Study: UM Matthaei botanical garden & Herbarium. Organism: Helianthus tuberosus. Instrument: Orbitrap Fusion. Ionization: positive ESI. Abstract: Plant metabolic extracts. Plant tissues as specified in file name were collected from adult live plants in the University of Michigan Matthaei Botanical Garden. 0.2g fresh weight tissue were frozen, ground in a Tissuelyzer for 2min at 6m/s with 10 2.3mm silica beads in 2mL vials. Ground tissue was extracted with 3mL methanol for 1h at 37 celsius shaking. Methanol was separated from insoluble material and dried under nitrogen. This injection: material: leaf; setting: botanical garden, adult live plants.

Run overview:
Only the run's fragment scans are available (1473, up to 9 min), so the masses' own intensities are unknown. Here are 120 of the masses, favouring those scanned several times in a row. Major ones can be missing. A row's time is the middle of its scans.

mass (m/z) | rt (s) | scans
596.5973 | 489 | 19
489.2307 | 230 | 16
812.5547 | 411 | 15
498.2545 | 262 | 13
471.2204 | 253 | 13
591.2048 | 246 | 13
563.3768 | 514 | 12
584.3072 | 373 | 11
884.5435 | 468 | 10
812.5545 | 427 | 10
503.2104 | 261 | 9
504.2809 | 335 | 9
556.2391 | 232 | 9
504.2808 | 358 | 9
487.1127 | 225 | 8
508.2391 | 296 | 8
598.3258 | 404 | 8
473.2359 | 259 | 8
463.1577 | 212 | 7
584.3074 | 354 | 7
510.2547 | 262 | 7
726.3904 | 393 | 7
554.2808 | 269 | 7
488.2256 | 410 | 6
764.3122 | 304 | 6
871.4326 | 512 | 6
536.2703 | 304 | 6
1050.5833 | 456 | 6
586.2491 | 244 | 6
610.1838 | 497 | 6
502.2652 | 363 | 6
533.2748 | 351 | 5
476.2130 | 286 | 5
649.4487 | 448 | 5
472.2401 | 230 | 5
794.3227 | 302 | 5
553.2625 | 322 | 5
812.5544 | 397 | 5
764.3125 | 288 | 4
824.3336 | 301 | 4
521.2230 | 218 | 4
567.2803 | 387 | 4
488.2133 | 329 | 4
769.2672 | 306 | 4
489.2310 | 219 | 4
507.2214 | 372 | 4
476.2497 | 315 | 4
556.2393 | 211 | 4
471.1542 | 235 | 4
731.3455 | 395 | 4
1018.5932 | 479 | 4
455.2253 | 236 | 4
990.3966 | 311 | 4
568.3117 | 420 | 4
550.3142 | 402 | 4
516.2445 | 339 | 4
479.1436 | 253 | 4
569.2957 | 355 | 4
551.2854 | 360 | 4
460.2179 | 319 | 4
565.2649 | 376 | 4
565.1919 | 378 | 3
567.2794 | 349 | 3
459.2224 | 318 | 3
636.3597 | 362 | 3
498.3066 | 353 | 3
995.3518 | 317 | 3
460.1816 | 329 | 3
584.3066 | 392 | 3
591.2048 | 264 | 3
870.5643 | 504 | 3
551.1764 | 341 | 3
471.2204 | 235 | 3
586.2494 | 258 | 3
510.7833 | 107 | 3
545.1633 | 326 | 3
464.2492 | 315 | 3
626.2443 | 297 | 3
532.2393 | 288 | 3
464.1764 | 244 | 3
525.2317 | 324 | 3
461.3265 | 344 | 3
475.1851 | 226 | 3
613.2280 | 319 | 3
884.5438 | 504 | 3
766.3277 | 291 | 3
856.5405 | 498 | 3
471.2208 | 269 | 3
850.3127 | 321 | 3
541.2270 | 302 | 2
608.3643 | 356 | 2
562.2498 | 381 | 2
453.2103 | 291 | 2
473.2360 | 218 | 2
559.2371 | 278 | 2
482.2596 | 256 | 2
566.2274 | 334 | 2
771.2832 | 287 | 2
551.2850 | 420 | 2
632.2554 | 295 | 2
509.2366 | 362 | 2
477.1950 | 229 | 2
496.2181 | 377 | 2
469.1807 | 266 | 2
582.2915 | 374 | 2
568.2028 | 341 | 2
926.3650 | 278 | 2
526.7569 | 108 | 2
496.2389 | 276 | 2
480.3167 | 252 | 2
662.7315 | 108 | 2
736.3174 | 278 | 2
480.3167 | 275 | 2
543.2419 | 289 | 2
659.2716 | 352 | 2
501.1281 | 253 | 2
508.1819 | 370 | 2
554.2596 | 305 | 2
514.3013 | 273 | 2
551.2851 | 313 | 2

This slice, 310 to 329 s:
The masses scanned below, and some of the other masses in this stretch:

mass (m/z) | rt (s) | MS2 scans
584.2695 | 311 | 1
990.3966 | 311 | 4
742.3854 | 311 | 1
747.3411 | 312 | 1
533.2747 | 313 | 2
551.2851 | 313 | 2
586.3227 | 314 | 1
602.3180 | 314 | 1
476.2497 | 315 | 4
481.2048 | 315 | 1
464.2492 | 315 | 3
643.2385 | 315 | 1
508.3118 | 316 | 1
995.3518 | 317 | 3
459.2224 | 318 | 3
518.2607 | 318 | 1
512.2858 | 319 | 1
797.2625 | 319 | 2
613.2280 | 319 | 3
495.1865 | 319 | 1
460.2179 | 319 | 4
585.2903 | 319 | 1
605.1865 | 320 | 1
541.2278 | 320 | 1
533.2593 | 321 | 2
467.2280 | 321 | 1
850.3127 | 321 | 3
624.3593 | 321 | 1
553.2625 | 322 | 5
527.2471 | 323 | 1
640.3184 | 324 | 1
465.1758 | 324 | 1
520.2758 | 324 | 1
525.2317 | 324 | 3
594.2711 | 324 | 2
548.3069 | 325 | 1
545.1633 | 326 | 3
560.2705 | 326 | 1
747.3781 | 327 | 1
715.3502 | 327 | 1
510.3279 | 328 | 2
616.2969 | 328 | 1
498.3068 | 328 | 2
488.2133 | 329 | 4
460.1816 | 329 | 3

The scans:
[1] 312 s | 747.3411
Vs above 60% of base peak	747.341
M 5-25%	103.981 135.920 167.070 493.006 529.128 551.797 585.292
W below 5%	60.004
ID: Tentative composition C35H55O17+. This scan alone may not settle the call.

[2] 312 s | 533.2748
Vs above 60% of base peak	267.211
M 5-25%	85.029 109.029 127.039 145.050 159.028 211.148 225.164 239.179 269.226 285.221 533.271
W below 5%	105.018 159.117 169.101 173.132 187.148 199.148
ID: The ion is C29H41O9+.
Peaks:
  533.271 C29H41O9+ precursor
  285.221 C20H29O+
  269.226 C20H29+
  267.211 C20H27+
  239.179 C18H23+
  225.164 C17H21+
  211.148 C16H19+
  187.148 C14H19+
  173.132 C13H17+
  169.101 C13H13+
  159.117 C12H15+
  159.028 C6H7O5+
  145.050 C6H9O4+
  127.039 C6H7O3+
  109.029 C6H5O2+
  105.018 C3H5O4+
  85.029 C4H5O2+

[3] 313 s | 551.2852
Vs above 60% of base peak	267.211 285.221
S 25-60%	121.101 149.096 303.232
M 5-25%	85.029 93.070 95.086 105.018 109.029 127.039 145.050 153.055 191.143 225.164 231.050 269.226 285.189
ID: C29H43O10+; most likely C29H42O10 as [M+H]+. No structure assigned. Class: Prenol lipids.
Peaks:
  303.232 C20H31O2+
  285.221 C20H29O+
  269.226 C20H29+
  267.211 C20H27+
  231.050 C9H11O7+
  225.164 C17H21+
  191.143 C13H19O+
  153.055 C8H9O3+
  149.096 C10H13O+
  145.050 C6H9O4+
  127.039 C6H7O3+
  121.101 C9H13+
  109.029 C6H5O2+
  105.018 C3H5O4+
  95.086 C7H11+
  93.070 C7H9+
  85.029 C4H5O2+

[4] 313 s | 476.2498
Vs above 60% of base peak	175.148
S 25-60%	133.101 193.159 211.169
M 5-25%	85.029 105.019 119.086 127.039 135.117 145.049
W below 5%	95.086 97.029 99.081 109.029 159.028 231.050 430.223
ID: C22H38NO10+; most likely C22H34O10 as [M+NH4]+. No structure assigned.
Ranked candidates for C22H34O10 [M+NH4]+:
  0.38 CC1=CC(=O)CC(C)(C)C1CCC(C)OC1OC(COC(=O)CC(=O)O)C(O)C(O)C1O
  0.04 CC(=O)CCC1=C(C)CC(OC2OC(COC(=O)CC(=O)O)C(O)C(O)C2O)CC1(C)C (in silico)
  0.58 none of these
Peaks:
  211.169 C13H23O2+
  193.159 C13H21O+
  175.148 C13H19+
  145.049 C6H9O4+
  135.117 C10H15+
  133.101 C10H13+
  127.039 C6H7O3+
  119.086 C9H11+
  105.019 C3H5O4+
  85.029 C4H5O2+

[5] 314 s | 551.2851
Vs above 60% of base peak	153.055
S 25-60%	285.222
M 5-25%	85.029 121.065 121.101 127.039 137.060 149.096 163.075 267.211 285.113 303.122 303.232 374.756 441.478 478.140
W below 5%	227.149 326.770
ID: Tentative composition C29H43O10+.
Peaks:
  303.232 C20H31O2+
  303.122 C17H19O5+
  285.222 C20H29O+
  285.113 C17H17O4+
  267.211 C20H27+
  163.075 C10H11O2+
  153.055 C8H9O3+
  149.096 C10H13O+
  137.060 C8H9O2+
  127.039 C6H7O3+
  121.101 C9H13+
  121.065 C8H9O+
  85.029 C4H5O2+

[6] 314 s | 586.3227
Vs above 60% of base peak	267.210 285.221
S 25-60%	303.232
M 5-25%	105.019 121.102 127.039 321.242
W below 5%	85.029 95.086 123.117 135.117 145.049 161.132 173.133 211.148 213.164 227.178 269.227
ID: C29H48NO11+; most likely C29H44O11 as [M+NH4]+. No structure assigned.
Peaks:
  321.242 C20H33O3+
  303.232 C20H31O2+
  285.221 C20H29O+
  267.210 C20H27+
  173.133 C13H17+
  127.039 C6H7O3+
  121.102 C9H13+
  105.019 C3H5O4+
  85.029 C4H5O2+

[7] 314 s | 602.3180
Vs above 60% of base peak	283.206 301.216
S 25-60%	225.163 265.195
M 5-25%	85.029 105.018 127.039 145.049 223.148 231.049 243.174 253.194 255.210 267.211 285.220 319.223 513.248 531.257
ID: C29H48NO12+; most likely C29H44O12 as [M+NH4]+. No structure assigned.
Peaks:
  531.257 C29H39O9+
  513.248 C29H37O8+
  301.216 C20H29O2+
  285.220 C20H29O+
  283.206 C20H27O+
  267.211 C20H27+
  265.195 C20H25+
  255.210 C19H27+
  253.194 C19H25+
  243.174 C17H23O+
  225.163 C17H21+
  223.148 C17H19+
  145.049 C6H9O4+
  127.039 C6H7O3+
  105.018 C3H5O4+
  85.029 C4H5O2+

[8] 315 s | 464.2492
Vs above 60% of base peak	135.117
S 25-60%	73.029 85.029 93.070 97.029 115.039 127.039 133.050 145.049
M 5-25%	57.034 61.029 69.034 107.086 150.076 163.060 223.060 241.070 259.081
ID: C21H38NO10+; most likely C21H34O10 as [M+NH4]+. No structure assigned. Class: Prenol lipids.
Ranked candidates for C21H34O10 [M+NH4]+:
  0.07 CC1(C)C2CC=C(COC3OC(COC4OCC(O)(CO)C4O)C(O)C(O)C3O)C1C2
  0.06 CC1(C)C2CC=C(COC3OC(COC4OC(CO)C(O)C4O)C(O)C(O)C3O)C1C2
  0.06 CC1(C)C2C=C(COC3OC(COC4OCC(O)(CO)C4O)C(O)C(O)C3O)CC1C2
  0.05 CC1(C)C2CC=C(COC3OC(COC4OCC(O)C(O)C4O)C(O)C(O)C3O)C1C2
  0.76 none of these
Peaks:
  259.081 C11H15O7+
  241.070 C11H13O6+
  223.060 C11H11O5+
  163.060 C6H11O5+
  150.076 C5H12NO4+
  145.049 C6H9O4+
  135.117 C10H15+
  133.050 C5H9O4+
  127.039 C6H7O3+
  115.039 C5H7O3+
  107.086 C8H11+
  97.029 C5H5O2+
  93.070 C7H9+
  85.029 C4H5O2+
  73.029 C3H5O2+
  69.034 C4H5O+
  61.029 C2H5O2+
  57.034 C3H5O+

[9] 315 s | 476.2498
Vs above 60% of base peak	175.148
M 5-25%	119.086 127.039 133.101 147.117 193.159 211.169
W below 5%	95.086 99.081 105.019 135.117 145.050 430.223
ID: C22H38NO10+; most likely C22H34O10 as [M+NH4]+. No structure assigned.
Ranked candidates for C22H34O10 [M+NH4]+:
  0.38 CC1=CC(=O)CC(C)(C)C1CCC(C)OC1OC(COC(=O)CC(=O)O)C(O)C(O)C1O
  0.04 CC(=O)CCC1=C(C)CC(OC2OC(COC(=O)CC(=O)O)C(O)C(O)C2O)CC1(C)C (in silico)
  0.58 none of these
Peaks:
  211.169 C13H23O2+
  193.159 C13H21O+
  175.148 C13H19+
  147.117 C11H15+
  133.101 C10H13+
  127.039 C6H7O3+
  119.086 C9H11+

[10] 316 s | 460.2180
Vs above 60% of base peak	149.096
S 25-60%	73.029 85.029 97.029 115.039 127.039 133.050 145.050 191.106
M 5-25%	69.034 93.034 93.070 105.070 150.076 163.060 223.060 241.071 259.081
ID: C21H34NO10+; most likely C21H30O10 as [M+NH4]+. No structure assigned. Class: Fatty Acyls.
Peaks:
  259.081 C11H15O7+
  241.071 C11H13O6+
  223.060 C11H11O5+
  191.106 C12H15O2+
  163.060 C6H11O5+
  150.076 C5H12NO4+
  149.096 C10H13O+
  145.050 C6H9O4+
  133.050 C5H9O4+
  127.039 C6H7O3+
  115.039 C5H7O3+
  105.070 C8H9+
  97.029 C5H5O2+
  93.070 C7H9+
  93.034 C6H5O+
  85.029 C4H5O2+
  73.029 C3H5O2+
  69.034 C4H5O+

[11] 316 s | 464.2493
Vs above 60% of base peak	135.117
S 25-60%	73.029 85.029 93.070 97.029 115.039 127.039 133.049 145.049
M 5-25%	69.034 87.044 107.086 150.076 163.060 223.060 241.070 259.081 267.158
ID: C21H38NO10+; most likely C21H34O10 as [M+NH4]+. No structure assigned. Class: Prenol lipids.
Ranked candidates for C21H34O10 [M+NH4]+:
  0.07 CC1(C)C2CC=C(COC3OC(COC4OCC(O)(CO)C4O)C(O)C(O)C3O)C1C2
  0.06 CC1(C)C2CC=C(COC3OC(COC4OC(CO)C(O)C4O)C(O)C(O)C3O)C1C2
  0.06 CC1(C)C2C=C(COC3OC(COC4OCC(O)(CO)C4O)C(O)C(O)C3O)CC1C2
  0.05 CC1(C)C2CC=C(COC3OC(COC4OCC(O)C(O)C4O)C(O)C(O)C3O)C1C2
  0.76 none of these
Peaks:
  267.158 C15H23O4+ (loss of C6H15NO6)
  259.081 C11H15O7+
  241.070 C11H13O6+
  223.060 C11H11O5+
  163.060 C6H11O5+
  150.076 C5H12NO4+
  145.049 C6H9O4+
  135.117 C10H15+
  133.049 C5H9O4+
  127.039 C6H7O3+
  115.039 C5H7O3+
  107.086 C8H11+
  97.029 C5H5O2+
  93.070 C7H9+
  87.044 C4H7O2+
  85.029 C4H5O2+
  73.029 C3H5O2+
  69.034 C4H5O+

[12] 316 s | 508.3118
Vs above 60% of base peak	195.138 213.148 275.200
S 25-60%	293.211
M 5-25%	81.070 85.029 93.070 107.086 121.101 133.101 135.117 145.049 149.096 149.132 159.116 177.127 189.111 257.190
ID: C24H46NO10+; most likely C24H42O10 as [M+NH4]+. No structure assigned.
Peaks:
  275.200 C18H27O2+
  257.190 C18H25O+
  213.148 C12H21O3+
  195.138 C12H19O2+
  189.111 C9H17O4+
  177.127 C12H17O+
  159.116 C12H15+
  149.132 C11H17+
  149.096 C10H13O+
  145.049 C6H9O4+
  135.117 C10H15+
  133.101 C10H13+
  121.101 C9H13+
  107.086 C8H11+
  93.070 C7H9+
  85.029 C4H5O2+
  81.070 C6H9+

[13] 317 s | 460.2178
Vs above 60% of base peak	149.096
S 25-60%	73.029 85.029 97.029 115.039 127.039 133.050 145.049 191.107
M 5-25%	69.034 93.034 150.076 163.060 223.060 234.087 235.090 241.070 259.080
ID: C21H34NO10+; most likely C21H30O10 as [M+NH4]+. No structure assigned. Class: Fatty Acyls.
Peaks:
  259.080 C11H15O7+
  241.070 C11H13O6+
  223.060 C11H11O5+
  191.107 C12H15O2+
  163.060 C6H11O5+
  150.076 C5H12NO4+
  149.096 C10H13O+
  145.049 C6H9O4+
  133.050 C5H9O4+
  127.039 C6H7O3+
  115.039 C5H7O3+
  97.029 C5H5O2+
  93.034 C6H5O+
  85.029 C4H5O2+
  73.029 C3H5O2+
  69.034 C4H5O+

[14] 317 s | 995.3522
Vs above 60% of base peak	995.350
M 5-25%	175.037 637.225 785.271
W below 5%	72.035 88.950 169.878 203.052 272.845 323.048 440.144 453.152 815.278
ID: C48H60NaO21+; most likely C48H60O21 as [M+Na]+. No structure assigned. Class: Lignan glycosides.
Peaks:
  995.350 C48H60NaO21+ precursor
  815.278 C40H47O18+ (loss of C8H13NaO3)
  637.225 C32H38NaO12+
  453.152 C23H26NaO8+
  440.144 C22H25NaO8+•
  203.052 C6H12NaO6+
  175.037 C8H8NaO3+

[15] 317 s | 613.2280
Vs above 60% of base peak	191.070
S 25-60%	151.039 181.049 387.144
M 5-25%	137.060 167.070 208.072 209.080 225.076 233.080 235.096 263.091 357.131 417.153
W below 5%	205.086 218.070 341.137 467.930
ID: C32H37O12+; most likely C32H36O12 as [M+H]+. No structure assigned. Class: Furanoid lignans.
Peaks:
  387.144 C21H23O7+
  263.091 C14H15O5+
  235.096 C13H15O4+
  225.076 C11H13O5+
  209.080 C11H13O4+
  205.086 C12H13O3+
  191.070 C11H11O3+
  181.049 C9H9O4+
  167.070 C9H11O3+
  151.039 C8H7O3+
  137.060 C8H9O2+

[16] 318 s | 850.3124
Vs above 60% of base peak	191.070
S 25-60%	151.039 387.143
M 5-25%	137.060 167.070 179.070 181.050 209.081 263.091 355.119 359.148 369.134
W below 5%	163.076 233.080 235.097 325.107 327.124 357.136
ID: C40H52NO19+; most likely C40H48O19 as [M+NH4]+. No structure assigned. This scan alone may not settle the call.
Peaks:
  387.143 C21H23O7+
  369.134 C21H21O6+
  359.148 C20H23O6+
  355.119 C20H19O6+
  263.091 C14H15O5+
  235.097 C13H15O4+
  233.080 C13H13O4+
  209.081 C11H13O4+
  191.070 C11H11O3+
  181.050 C9H9O4+
  179.070 C10H11O3+
  167.070 C9H11O3+
  163.076 C10H11O2+
  151.039 C8H7O3+
  137.060 C8H9O2+

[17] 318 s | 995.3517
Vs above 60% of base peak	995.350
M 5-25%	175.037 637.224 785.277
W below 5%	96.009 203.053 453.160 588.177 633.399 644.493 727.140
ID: C48H60NaO21+; most likely C48H60O21 as [M+Na]+. No structure assigned. This scan alone may not settle the call.
Peaks:
  995.350 C48H60NaO21+ precursor
  785.277 C41H46NaO14+
  637.224 C32H38NaO12+
  203.053 C6H12NaO6+
  175.037 C8H8NaO3+

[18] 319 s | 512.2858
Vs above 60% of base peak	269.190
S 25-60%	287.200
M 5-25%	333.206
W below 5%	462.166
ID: C26H42NO9+; most likely C26H38O9 as [M+NH4]+. No structure assigned. Class: Prenol lipids.
Peaks:
  333.206 C20H29O4+ (loss of C6H13NO5)
  287.200 C19H27O2+
  269.190 C19H25O+

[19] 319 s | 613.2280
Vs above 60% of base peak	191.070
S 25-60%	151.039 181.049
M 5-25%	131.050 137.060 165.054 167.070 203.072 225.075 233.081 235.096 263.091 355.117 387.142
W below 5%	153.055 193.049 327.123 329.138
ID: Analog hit: HDPP-syringaresinol | COc1cc(C(=O)C(CO)Oc2c(OC)cc(C3OCC4C(c5cc(OC)c(O)c(OC)c5)OCC34)cc2OC)cc(OC)c1O | [M+H]+ | delta -30.0106 | -CH2O. That gives C32H36O12 ([M+H]+). The scaffold is a hypothesis.
Peaks:
  387.142 C21H23O7+
  355.117 C20H19O6+
  329.138 C19H21O5+
  327.123 C19H19O5+
  263.091 C14H15O5+
  235.096 C13H15O4+
  233.081 C13H13O4+
  225.075 C11H13O5+
  191.070 C11H11O3+
  181.049 C9H9O4+
  167.070 C9H11O3+
  165.054 C9H9O3+
  153.055 C8H9O3+
  151.039 C8H7O3+
  137.060 C8H9O2+
  131.050 C9H7O+

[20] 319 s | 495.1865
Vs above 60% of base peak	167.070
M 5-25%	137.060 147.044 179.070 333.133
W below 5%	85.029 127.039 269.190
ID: The ion is C24H31O11+. Class: Flavonoids.
Peaks:
  333.133 C18H21O6+ (loss of C6H10O5)
  269.190 C19H25O+
  179.070 C10H11O3+
  167.070 C9H11O3+
  147.044 C9H7O2+
  137.060 C8H9O2+
  85.029 C4H5O2+

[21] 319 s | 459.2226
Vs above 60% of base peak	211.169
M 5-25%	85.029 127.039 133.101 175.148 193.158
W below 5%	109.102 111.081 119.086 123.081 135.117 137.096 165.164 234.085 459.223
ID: Comes out with scan 4, and together they fit one molecule, C22H34O10, as [M+NH4]+ there and [M+H]+ here. [M+H]+ of C22H34O10; a weak lead is CC1=CC(=O)CC(C)(C)C1CCC(C)OC1OC(COC(=O)CC(=O)O)C(O)C(O)C1O or something close to it. Class: Fatty Acyls.
Peaks:
  459.223 C22H35O10+ precursor
  211.169 C13H23O2+
  193.158 C13H21O+
  175.148 C13H19+
  137.096 C9H13O+
  133.101 C10H13+
  127.039 C6H7O3+
  119.086 C9H11+
  85.029 C4H5O2+

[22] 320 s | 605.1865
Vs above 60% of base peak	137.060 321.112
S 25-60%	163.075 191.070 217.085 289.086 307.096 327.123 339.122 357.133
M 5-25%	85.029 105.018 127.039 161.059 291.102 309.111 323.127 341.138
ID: C29H33O14+; most likely C29H32O14 as [M+H]+. No structure assigned.
Peaks:
  357.133 C20H21O6+
  341.138 C20H21O5+
  339.122 C20H19O5+
  327.123 C19H19O5+
  323.127 C20H19O4+
  321.112 C20H17O4+
  309.111 C19H17O4+
  307.096 C19H15O4+
  291.102 C19H15O3+
  289.086 C19H13O3+
  217.085 C13H13O3+
  191.070 C11H11O3+
  163.075 C10H11O2+
  161.059 C10H9O2+
  137.060 C8H9O2+
  127.039 C6H7O3+
  105.018 C3H5O4+
  85.029 C4H5O2+

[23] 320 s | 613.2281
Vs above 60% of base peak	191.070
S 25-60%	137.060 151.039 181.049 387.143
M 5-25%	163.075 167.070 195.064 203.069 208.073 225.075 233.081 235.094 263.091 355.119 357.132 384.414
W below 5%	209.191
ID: C32H37O12+; most likely C32H36O12 as [M+H]+. No structure assigned. Class: Furanoid lignans.
Peaks:
  387.143 C21H23O7+
  357.132 C20H21O6+
  355.119 C20H19O6+
  263.091 C14H15O5+
  233.081 C13H13O4+
  225.075 C11H13O5+
  209.191 C14H25O+
  203.069 C12H11O3+
  191.070 C11H11O3+
  181.049 C9H9O4+
  167.070 C9H11O3+
  163.075 C10H11O2+
  151.039 C8H7O3+
  137.060 C8H9O2+

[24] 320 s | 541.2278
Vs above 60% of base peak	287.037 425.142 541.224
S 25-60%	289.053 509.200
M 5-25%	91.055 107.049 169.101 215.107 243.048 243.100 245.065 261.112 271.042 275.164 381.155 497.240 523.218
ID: C24H38NaO12+; most likely C24H38O12 as [M+Na]+. No structure assigned. This scan alone may not settle the call.
Peaks:
  541.224 C24H38NaO12+ precursor
  523.218 C24H36NaO11+ (loss of H2O)
  509.200 C23H34NaO11+ (loss of CH4O)
  425.142 C18H26NaO10+ (loss of C6H12O2)
  381.155 C19H25O8+
  289.053 C9H14NaO9+
  287.037 C9H12NaO9+
  275.164 C17H23O3+
  271.042 C9H12NaO8+
  261.112 C15H17O4+
  245.065 C10H13O7+
  243.100 C13H16NaO3+
  243.048 C8H12NaO7+
  215.107 C14H15O2+
  169.101 C13H13+
  107.049 C7H7O+
  91.055 C7H7+

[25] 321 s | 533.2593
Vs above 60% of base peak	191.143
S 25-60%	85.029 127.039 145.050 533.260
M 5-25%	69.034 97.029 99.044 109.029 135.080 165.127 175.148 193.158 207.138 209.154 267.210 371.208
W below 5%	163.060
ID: The ion is C25H41O12+.
Peaks:
  533.260 C25H41O12+ precursor
  371.208 C19H31O7+ (loss of C6H10O5)
  267.210 C20H27+
  209.154 C13H21O2+
  207.138 C13H19O2+
  193.158 C13H21O+
  191.143 C13H19O+
  175.148 C13H19+
  165.127 C11H17O+
  163.060 C6H11O5+
  145.050 C6H9O4+
  135.080 C9H11O+
  127.039 C6H7O3+
  109.029 C6H5O2+
  99.044 C5H7O2+
  97.029 C5H5O2+
  85.029 C4H5O2+
  69.034 C4H5O+

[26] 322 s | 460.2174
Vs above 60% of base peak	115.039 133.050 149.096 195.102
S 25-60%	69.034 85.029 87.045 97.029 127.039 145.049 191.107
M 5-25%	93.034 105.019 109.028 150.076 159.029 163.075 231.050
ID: The ion is C21H34NO10+.
Peaks:
  231.050 C9H11O7+
  195.102 C11H15O3+
  191.107 C12H15O2+
  163.075 C10H11O2+
  159.029 C6H7O5+
  150.076 C5H12NO4+
  149.096 C10H13O+
  145.049 C6H9O4+
  133.050 C5H9O4+
  127.039 C6H7O3+
  115.039 C5H7O3+
  109.028 C6H5O2+
  105.019 C3H5O4+
  97.029 C5H5O2+
  93.034 C6H5O+
  87.045 C4H7O2+
  85.029 C4H5O2+
  69.034 C4H5O+

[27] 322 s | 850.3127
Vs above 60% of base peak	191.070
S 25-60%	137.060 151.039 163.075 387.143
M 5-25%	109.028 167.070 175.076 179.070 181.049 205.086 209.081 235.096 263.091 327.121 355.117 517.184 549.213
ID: C40H52NO19+; most likely C40H48O19 as [M+NH4]+. No structure assigned.
Peaks:
  549.213 C31H33O9+
  517.184 C30H29O8+
  387.143 C21H23O7+
  355.117 C20H19O6+
  263.091 C14H15O5+
  235.096 C13H15O4+
  209.081 C11H13O4+
  205.086 C12H13O3+
  191.070 C11H11O3+
  181.049 C9H9O4+
  179.070 C10H11O3+
  175.076 C11H11O2+
  167.070 C9H11O3+
  163.075 C10H11O2+
  151.039 C8H7O3+
  137.060 C8H9O2+
  109.028 C6H5O2+

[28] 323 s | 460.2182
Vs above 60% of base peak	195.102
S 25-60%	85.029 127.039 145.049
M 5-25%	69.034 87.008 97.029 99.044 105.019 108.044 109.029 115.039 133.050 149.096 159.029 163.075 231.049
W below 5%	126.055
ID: C21H34NO10+; most likely C21H30O10 as [M+NH4]+. No structure assigned.
Peaks:
  195.102 C11H15O3+
  163.075 C10H11O2+
  159.029 C6H7O5+
  149.096 C10H13O+
  145.049 C6H9O4+
  133.050 C5H9O4+
  127.039 C6H7O3+
  115.039 C5H7O3+
  109.029 C6H5O2+
  105.019 C3H5O4+
  99.044 C5H7O2+
  97.029 C5H5O2+
  87.008 C3H3O3+
  85.029 C4H5O2+
  69.034 C4H5O+

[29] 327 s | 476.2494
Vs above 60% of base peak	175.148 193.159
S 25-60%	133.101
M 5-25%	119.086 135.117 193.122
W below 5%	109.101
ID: Elutes with scan 21, and together they fit one molecule, C22H34O10, as [M+H]+ there and [M+NH4]+ here. So this ion is probably C22H38NO10+.
Ranked candidates for C22H34O10 [M+NH4]+:
  0.26 CC1=CC(=O)CC(C)(C)C1CCC(C)OC1OC(COC(=O)CC(=O)O)C(O)C(O)C1O
  0.74 none of these
Peaks:
  193.159 C13H21O+
  193.122 C12H17O2+
  175.148 C13H19+
  135.117 C10H15+
  133.101 C10H13+
  119.086 C9H11+

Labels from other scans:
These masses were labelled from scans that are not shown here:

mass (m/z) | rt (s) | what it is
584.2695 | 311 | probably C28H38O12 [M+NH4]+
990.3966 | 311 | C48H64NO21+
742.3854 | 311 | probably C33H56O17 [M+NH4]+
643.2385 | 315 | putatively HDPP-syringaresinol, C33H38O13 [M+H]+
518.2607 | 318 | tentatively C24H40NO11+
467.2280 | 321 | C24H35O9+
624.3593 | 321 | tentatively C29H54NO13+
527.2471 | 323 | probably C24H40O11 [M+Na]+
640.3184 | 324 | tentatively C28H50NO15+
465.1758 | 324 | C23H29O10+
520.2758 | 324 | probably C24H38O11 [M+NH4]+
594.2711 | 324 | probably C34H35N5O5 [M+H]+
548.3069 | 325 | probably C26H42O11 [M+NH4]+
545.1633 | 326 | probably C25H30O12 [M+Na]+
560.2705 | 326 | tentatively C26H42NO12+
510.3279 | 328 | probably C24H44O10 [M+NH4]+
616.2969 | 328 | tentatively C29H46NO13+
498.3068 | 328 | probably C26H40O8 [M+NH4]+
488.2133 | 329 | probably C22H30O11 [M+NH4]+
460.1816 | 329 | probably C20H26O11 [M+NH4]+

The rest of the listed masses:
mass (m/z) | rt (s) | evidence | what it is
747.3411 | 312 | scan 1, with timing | tentatively C35H55O17+, though it may just be [M+Na]+ of the molecule that gives 742.3854 (C33H56O17)
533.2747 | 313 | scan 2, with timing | probably [M+H-2H2O]+ of the molecule that gives 586.3227 (C29H44O11)
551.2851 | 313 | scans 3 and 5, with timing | probably [M+H-H2O]+ of the molecule that gives 586.3227 (C29H44O11)
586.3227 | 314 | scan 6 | probably C29H44O11 [M+NH4]+
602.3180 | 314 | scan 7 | probably C29H44O12 [M+NH4]+
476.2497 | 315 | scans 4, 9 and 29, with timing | probably [M+NH4]+ of the molecule that gives 459.2224 (C22H34O10)
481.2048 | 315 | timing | probably [M+Na]+ of the molecule that gives 459.2224 (C22H34O10)
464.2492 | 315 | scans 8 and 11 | probably C21H34O10 [M+NH4]+
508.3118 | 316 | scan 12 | probably C24H42O10 [M+NH4]+
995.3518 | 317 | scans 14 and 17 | probably C48H60O21 [M+Na]+
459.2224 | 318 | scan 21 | tentatively CC1=CC(=O)CC(C)(C)C1CCC(C)OC1OC(COC(=O)CC(=O)O)C(O)C(O)C1O or an isomer, C22H34O10 [M+H]+
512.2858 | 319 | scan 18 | probably C26H38O9 [M+NH4]+
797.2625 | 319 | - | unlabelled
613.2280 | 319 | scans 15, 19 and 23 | probably C32H36O12 [M+H]+
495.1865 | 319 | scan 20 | C24H31O11+
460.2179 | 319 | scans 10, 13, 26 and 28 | probably C21H30O10 [M+NH4]+
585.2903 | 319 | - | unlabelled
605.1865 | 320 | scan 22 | probably C29H32O14 [M+H]+
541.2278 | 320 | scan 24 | probably C24H38O12 [M+Na]+
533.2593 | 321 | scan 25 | C25H41O12+
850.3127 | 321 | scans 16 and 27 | probably C40H48O19 [M+NH4]+
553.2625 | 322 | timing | probably [M+Na]+ of the molecule that gives 548.3069 (C26H42O11)
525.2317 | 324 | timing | probably [M+Na]+ of the molecule that gives 520.2758 (C24H38O11)
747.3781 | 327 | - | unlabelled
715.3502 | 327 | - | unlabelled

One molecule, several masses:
- At 314 s, 3 masses probably come from one molecule, C29H44O11: 586.3227 [M+NH4]+, 551.2851 [M+H-H2O]+ and 533.2747 [M+H-2H2O]+.
- At 318 s, 3 masses probably come from one molecule, tentatively CC1=CC(=O)CC(C)(C)C1CCC(C)OC1OC(COC(=O)CC(=O)O)C(O)C(O)C1O or an isomer (C22H34O10): 459.2224 [M+H]+, 481.2048 [M+Na]+ and 476.2497 [M+NH4]+.
- At 324 s, 2 masses probably come from one molecule, C24H38O11: 520.2758 [M+NH4]+ and 525.2317 [M+Na]+.
- At 325 s, 2 masses probably come from one molecule, C26H42O11: 548.3069 [M+NH4]+ and 553.2625 [M+Na]+.